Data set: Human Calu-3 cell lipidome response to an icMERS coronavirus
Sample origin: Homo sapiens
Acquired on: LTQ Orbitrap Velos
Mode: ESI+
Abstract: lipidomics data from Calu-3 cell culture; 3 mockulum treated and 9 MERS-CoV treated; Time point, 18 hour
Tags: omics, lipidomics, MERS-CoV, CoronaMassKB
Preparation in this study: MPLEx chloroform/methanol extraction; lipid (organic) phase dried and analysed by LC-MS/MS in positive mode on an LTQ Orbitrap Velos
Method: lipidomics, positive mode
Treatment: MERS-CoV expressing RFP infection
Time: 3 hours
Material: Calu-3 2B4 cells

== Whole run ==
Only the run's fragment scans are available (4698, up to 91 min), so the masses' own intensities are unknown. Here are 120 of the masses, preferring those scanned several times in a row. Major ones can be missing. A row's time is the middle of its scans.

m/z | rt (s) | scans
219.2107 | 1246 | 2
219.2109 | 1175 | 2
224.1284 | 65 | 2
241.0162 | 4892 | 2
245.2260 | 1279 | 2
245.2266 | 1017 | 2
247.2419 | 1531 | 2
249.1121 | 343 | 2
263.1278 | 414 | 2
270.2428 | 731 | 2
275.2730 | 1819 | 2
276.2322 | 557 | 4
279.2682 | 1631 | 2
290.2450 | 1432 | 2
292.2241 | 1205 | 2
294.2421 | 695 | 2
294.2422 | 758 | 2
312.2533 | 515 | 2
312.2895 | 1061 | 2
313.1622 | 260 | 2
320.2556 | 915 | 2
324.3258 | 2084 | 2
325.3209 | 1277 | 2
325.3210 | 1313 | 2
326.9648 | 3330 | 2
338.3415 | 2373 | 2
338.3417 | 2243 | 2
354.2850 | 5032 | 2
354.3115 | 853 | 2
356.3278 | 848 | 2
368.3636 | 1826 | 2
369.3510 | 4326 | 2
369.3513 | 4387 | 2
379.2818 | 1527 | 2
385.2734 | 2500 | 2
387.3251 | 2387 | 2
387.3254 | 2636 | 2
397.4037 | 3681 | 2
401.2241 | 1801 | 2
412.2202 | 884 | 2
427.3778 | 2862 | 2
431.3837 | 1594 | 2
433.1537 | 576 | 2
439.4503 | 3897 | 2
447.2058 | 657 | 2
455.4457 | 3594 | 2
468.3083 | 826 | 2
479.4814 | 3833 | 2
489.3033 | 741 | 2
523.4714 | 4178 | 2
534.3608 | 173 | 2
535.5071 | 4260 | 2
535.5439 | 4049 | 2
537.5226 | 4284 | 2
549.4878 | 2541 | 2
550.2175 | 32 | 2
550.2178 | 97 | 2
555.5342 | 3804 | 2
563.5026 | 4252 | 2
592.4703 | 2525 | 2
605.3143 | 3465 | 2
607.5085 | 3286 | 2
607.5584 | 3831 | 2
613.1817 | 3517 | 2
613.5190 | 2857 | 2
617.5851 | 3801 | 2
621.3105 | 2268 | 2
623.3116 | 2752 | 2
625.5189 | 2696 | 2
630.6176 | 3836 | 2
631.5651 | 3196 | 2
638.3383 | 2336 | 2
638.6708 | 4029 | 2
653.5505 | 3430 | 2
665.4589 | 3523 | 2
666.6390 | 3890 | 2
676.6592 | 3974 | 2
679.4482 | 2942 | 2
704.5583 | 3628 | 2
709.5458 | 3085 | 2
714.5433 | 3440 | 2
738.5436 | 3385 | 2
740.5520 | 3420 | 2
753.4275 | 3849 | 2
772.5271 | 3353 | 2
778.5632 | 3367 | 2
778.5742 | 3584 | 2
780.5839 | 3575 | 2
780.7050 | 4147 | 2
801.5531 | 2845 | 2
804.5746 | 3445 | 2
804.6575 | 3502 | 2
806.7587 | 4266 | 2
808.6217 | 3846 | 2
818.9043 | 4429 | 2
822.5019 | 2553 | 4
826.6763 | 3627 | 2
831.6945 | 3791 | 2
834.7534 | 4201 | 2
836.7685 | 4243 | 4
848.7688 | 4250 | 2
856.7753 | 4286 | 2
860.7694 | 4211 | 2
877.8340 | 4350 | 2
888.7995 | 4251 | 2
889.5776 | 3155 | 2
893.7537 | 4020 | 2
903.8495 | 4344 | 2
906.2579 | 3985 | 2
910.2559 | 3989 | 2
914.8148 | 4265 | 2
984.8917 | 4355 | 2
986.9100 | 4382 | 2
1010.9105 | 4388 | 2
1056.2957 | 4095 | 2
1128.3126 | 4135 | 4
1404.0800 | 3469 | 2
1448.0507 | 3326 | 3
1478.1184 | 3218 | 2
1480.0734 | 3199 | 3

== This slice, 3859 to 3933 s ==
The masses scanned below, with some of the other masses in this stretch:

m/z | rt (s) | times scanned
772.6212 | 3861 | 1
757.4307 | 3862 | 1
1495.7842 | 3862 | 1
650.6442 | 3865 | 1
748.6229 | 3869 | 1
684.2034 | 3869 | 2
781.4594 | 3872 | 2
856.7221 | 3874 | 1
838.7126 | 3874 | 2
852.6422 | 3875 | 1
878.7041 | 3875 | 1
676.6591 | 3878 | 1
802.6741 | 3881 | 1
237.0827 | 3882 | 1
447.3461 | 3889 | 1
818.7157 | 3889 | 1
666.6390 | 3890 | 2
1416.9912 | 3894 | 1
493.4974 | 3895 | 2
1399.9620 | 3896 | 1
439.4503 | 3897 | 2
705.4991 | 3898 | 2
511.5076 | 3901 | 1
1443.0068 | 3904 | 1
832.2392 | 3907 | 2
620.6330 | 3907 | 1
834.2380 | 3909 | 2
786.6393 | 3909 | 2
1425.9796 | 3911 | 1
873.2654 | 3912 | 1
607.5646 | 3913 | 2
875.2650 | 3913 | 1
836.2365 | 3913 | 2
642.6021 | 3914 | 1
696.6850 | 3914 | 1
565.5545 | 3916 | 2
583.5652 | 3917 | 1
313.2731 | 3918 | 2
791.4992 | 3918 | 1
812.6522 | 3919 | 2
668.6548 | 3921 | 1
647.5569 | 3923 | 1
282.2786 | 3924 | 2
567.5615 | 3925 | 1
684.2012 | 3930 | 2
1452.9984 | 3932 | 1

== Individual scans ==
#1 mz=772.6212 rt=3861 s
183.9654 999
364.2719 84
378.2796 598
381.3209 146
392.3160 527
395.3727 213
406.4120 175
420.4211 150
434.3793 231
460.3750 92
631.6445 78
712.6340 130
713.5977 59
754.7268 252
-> Ion formula probably C44H87NO7P+.

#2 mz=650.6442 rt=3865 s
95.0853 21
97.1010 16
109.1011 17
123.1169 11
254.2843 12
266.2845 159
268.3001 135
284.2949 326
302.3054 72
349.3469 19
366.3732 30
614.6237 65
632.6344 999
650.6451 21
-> A weak lead: Cer 42:1;O2, C42H83NO3, [M+H]+.
Annotated peaks:
  266.2845 = C18H36N+
  268.3001 = C18H38N+
  284.2949 = C18H38NO+
  302.3054 = C18H40NO2+
  614.6237 = C42H80NO+ (loss of 2 H2O)
  632.6344 = C42H82NO2+ (loss of H2O)
  650.6451 = precursor

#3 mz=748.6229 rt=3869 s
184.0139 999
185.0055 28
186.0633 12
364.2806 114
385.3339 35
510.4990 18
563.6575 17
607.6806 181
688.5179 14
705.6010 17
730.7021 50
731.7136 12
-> Ranked ion formulas (unconfirmed): C42H87NO7P+, score 0.13.

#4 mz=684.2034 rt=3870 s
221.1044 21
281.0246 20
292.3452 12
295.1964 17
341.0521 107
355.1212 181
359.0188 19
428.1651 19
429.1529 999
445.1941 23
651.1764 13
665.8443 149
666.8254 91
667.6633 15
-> Reads as siloxane background ion. This scan alone may not settle the call.

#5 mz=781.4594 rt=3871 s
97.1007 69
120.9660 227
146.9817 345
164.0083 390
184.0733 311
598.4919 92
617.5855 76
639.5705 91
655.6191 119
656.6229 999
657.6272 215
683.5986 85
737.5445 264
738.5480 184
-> Small ions: 97.1007 C7H13+.

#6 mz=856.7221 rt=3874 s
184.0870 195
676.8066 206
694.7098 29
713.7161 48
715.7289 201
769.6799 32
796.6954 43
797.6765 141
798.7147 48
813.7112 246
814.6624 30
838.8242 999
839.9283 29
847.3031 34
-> Ion formula probably C50H98NO9+. This scan alone may not settle the call. Much of the strong signal is not assigned to this ion.

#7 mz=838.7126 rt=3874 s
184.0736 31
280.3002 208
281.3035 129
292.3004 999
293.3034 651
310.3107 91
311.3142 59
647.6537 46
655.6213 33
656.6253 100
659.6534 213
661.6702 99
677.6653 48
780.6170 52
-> A weak lead: HexCer 44:2;O2, C50H95NO8, [M+H]+.
Annotated peaks:
  280.3002 = C19H38N+
  292.3004 = C20H38N+
  310.3107 = C20H40NO+
  656.6253 = C48H80+•

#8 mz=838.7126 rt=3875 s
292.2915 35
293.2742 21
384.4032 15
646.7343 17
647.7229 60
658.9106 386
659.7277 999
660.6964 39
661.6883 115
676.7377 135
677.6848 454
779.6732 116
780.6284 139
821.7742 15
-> A weak lead: HexCer 44:2;O2, C50H95NO8, [M+H]+. This scan alone may not settle the call.
Annotated peaks:
  661.6883 = C45H89O2+
  677.6848 = C48H87N+•
  779.6732 = C48H91O7+ (loss of C2H5NO)

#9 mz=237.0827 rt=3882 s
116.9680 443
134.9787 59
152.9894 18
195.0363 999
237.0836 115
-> Reads as inorganic or metal-containing ion.

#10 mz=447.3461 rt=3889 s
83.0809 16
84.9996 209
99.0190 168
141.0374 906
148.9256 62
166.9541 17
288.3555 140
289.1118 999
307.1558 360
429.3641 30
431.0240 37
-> Ion formula probably C28H47O4+. This scan alone may not settle the call. Much of the strong signal is not assigned to this ion.

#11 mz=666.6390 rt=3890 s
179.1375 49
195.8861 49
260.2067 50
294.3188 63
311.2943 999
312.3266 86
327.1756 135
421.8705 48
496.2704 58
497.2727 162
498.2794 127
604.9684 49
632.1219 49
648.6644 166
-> Ion formula probably C42H84NO4+.
Possible structures for C42H84NO4 [M]+ (probability):
  dimethylbis[2-(octadecanoyloxy)ethyl]azanium, CCCCCCCCCCCCCCCCCC(=O)OCC[N+](C)(C)CCOC(=O)CCCCCCCCCCCCCCCCC, p=13%
  none of these, p=87%
Annotated peaks:
  311.2943 = C20H39O2+
  312.3266 = C20H42NO+

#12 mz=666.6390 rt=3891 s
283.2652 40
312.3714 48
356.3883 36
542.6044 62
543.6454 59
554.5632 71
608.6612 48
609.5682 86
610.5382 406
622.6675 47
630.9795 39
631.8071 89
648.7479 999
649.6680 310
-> Ion formula probably C42H84NO4+. Much of the strong signal is not assigned to this ion.

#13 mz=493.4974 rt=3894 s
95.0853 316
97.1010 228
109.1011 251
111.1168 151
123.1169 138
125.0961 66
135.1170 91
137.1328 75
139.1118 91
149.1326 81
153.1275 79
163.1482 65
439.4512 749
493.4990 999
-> Ion formula probably C33H65O2+. This scan alone may not settle the call.
Annotated peaks:
  95.0853 = C7H11+
  97.1010 = C7H13+
  109.1011 = C8H13+
  111.1168 = C8H15+
  123.1169 = C9H15+
  125.0961 = C8H13O+
  135.1170 = C10H15+
  137.1328 = C10H17+
  139.1118 = C9H15O+
  149.1326 = C11H17+
  153.1275 = C10H17O+
  163.1482 = C12H19+
  439.4512 = C29H59O2+ (loss of C4H6)
  493.4990 = precursor

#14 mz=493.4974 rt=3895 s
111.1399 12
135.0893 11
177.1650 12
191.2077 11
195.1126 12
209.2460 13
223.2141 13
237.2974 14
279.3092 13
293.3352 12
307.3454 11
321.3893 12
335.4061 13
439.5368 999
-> Ion formula probably C33H65O2+. This scan alone may not settle the call. Much of the strong signal is not assigned to this ion.

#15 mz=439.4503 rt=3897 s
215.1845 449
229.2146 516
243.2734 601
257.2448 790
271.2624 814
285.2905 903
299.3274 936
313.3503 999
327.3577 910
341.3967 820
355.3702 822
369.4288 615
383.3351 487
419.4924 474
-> Ion formula probably C29H59O2+. This scan alone may not settle the call. Much of the strong signal is not assigned to this ion.

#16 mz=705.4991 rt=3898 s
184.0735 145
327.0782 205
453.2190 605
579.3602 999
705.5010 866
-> Ion formula probably C45H70O4P+. This scan alone may not settle the call.
Possible structures for C45H69O4P [M+H]+ (probability):
  tris(4-nonylphenyl) phosphate, CCCCCCCCCc1ccc(OP(=O)(Oc2ccc(CCCCCCCCC)cc2)Oc2ccc(CCCCCCCCC)cc2)cc1, p=5%
  tris(2-nonylphenyl) phosphate, CCCCCCCCCc1ccccc1OP(=O)(Oc1ccccc1CCCCCCCCC)Oc1ccccc1CCCCCCCCC, p=5%
  none of these, p=90%
Annotated peaks:
  327.0782 = C18H16O4P+
  453.2190 = C27H34O4P+
  579.3602 = C36H52O4P+
  705.5010 = precursor

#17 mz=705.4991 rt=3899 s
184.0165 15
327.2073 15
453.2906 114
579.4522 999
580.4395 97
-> Ion formula probably C45H70O4P+. This scan alone may not settle the call.
Possible structures for C45H69O4P [M+H]+ (probability):
  tris(4-nonylphenyl) phosphate, CCCCCCCCCc1ccc(OP(=O)(Oc2ccc(CCCCCCCCC)cc2)Oc2ccc(CCCCCCCCC)cc2)cc1, p=5%
  tris(2-nonylphenyl) phosphate, CCCCCCCCCc1ccccc1OP(=O)(Oc1ccccc1CCCCCCCCC)Oc1ccccc1CCCCCCCCC, p=5%
  none of these, p=90%
Annotated peaks:
  579.4522 = C35H64O4P+

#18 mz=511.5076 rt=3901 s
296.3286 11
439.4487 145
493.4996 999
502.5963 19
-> The ion is C33H67O3+.
Annotated peaks:
  493.4996 = C33H65O2+ (loss of H2O)

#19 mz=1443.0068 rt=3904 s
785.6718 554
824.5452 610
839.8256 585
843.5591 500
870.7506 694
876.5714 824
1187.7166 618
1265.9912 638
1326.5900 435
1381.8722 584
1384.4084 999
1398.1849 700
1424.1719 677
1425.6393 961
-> Ion formula probably C79H146NO17P2+. This scan alone may not settle the call. Much of the strong signal is not assigned to this ion.

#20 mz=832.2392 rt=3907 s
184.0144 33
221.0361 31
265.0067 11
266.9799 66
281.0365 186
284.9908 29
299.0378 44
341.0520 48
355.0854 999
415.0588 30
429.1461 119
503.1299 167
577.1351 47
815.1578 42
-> Reads as siloxane background ion. This scan alone may not settle the call.

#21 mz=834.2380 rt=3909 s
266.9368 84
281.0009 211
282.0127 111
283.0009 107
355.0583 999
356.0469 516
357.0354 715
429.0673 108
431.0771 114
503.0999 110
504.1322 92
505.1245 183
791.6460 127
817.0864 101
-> Reads as siloxane background ion. This scan alone may not settle the call.

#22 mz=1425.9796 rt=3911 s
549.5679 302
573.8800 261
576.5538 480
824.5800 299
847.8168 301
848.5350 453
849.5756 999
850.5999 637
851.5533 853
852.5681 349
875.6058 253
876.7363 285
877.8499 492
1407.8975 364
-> Ion formula probably C79H143O17P2+. Another ion of the same compound would help confirm this. Much of the strong signal is not assigned to this ion.

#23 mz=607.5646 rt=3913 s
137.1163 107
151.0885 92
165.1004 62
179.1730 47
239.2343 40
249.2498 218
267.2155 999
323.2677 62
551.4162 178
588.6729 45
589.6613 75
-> Ion formula probably C39H75O4+. This scan alone may not settle the call.

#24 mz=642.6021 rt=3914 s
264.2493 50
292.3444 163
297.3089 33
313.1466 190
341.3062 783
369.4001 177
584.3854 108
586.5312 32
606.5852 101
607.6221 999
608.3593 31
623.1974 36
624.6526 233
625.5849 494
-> Ion formula probably C39H80NO5+.

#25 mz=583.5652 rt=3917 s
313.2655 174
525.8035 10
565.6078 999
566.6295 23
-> Ion formula probably C37H75O4+. This scan alone may not settle the call. Much of the strong signal is not assigned to this ion.

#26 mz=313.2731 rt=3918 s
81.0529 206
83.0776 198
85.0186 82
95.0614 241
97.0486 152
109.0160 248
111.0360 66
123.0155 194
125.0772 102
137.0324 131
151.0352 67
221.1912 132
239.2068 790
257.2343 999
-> Ion formula probably C19H37O3+. This scan alone may not settle the call. Much of the strong signal is not assigned to this ion.

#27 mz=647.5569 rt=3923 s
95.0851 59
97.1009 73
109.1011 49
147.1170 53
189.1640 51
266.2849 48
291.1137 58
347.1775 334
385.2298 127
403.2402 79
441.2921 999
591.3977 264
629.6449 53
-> The ion is C39H76NaO5+. This scan alone may not settle the call.

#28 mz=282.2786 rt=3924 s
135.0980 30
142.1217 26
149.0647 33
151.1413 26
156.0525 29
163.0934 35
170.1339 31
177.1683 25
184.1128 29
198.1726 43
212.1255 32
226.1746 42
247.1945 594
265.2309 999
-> The ion is C18H36NO+. This scan alone may not settle the call. Much of the strong signal is not assigned to this ion.

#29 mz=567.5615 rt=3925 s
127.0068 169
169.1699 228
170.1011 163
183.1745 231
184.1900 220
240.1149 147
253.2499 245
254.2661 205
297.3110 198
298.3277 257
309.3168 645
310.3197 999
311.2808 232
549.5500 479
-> Mass differences fit H2O to 549.5500. Small ions: 169.1699 C10H21N2+.

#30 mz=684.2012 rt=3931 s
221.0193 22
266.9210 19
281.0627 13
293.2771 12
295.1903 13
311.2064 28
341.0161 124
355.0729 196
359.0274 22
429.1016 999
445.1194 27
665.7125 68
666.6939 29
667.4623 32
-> Reads as siloxane background ion. This scan alone may not settle the call.

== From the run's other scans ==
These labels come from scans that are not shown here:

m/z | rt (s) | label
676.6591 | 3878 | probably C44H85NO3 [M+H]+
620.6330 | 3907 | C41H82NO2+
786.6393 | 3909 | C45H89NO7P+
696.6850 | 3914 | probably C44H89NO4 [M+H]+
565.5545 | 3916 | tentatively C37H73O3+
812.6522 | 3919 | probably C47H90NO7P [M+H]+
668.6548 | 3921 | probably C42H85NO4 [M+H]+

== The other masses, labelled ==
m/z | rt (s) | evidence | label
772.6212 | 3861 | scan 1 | tentatively C44H87NO7P+
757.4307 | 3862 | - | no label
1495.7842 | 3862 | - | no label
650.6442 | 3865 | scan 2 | tentatively Cer 42:1;O2, C42H83NO3 [M+H]+
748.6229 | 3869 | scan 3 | no label
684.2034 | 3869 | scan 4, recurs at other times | probably a siloxane background ion (perhaps background, or a peak's tail)
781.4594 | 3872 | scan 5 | no label
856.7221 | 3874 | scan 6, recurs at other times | tentatively C50H98NO9+ (the spectrum may be mixed) (perhaps background, or a peak's tail)
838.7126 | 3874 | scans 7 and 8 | tentatively HexCer 44:2;O2, C50H95NO8 [M+H]+
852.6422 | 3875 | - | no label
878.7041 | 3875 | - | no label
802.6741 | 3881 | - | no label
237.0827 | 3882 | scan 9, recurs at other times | probably an inorganic or metal-containing ion (perhaps background, or a peak's tail)
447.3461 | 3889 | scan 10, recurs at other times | tentatively C28H47O4+ (the spectrum may be mixed) (perhaps background, or a peak's tail)
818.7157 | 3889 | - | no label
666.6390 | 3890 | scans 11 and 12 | tentatively C42H84NO4+
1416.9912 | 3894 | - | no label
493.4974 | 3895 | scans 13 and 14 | tentatively C33H65O2+
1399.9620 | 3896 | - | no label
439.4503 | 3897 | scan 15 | tentatively C29H59O2+ (the spectrum may be mixed)
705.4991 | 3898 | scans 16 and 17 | tentatively C45H70O4P+
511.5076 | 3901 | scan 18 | C33H67O3+
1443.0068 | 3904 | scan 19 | tentatively C79H146NO17P2+ (the spectrum may be mixed)
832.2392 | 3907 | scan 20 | probably a siloxane background ion
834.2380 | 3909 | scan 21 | probably a siloxane background ion
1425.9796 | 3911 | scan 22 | tentatively C79H143O17P2+ (the spectrum may be mixed)
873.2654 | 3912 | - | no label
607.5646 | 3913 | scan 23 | tentatively C39H75O4+
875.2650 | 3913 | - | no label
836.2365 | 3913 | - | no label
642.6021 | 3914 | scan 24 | tentatively C39H80NO5+
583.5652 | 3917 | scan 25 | tentatively C37H75O4+ (the spectrum may be mixed)
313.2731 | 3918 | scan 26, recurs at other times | tentatively C19H37O3+ (the spectrum may be mixed) (perhaps background, or a peak's tail)
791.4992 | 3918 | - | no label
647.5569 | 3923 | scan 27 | probably C39H76NaO5+
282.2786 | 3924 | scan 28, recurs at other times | probably C18H36NO+ (the spectrum may be mixed) (perhaps background, or a peak's tail)
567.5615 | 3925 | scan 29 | no label
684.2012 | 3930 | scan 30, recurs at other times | probably a siloxane background ion (perhaps background, or a peak's tail)
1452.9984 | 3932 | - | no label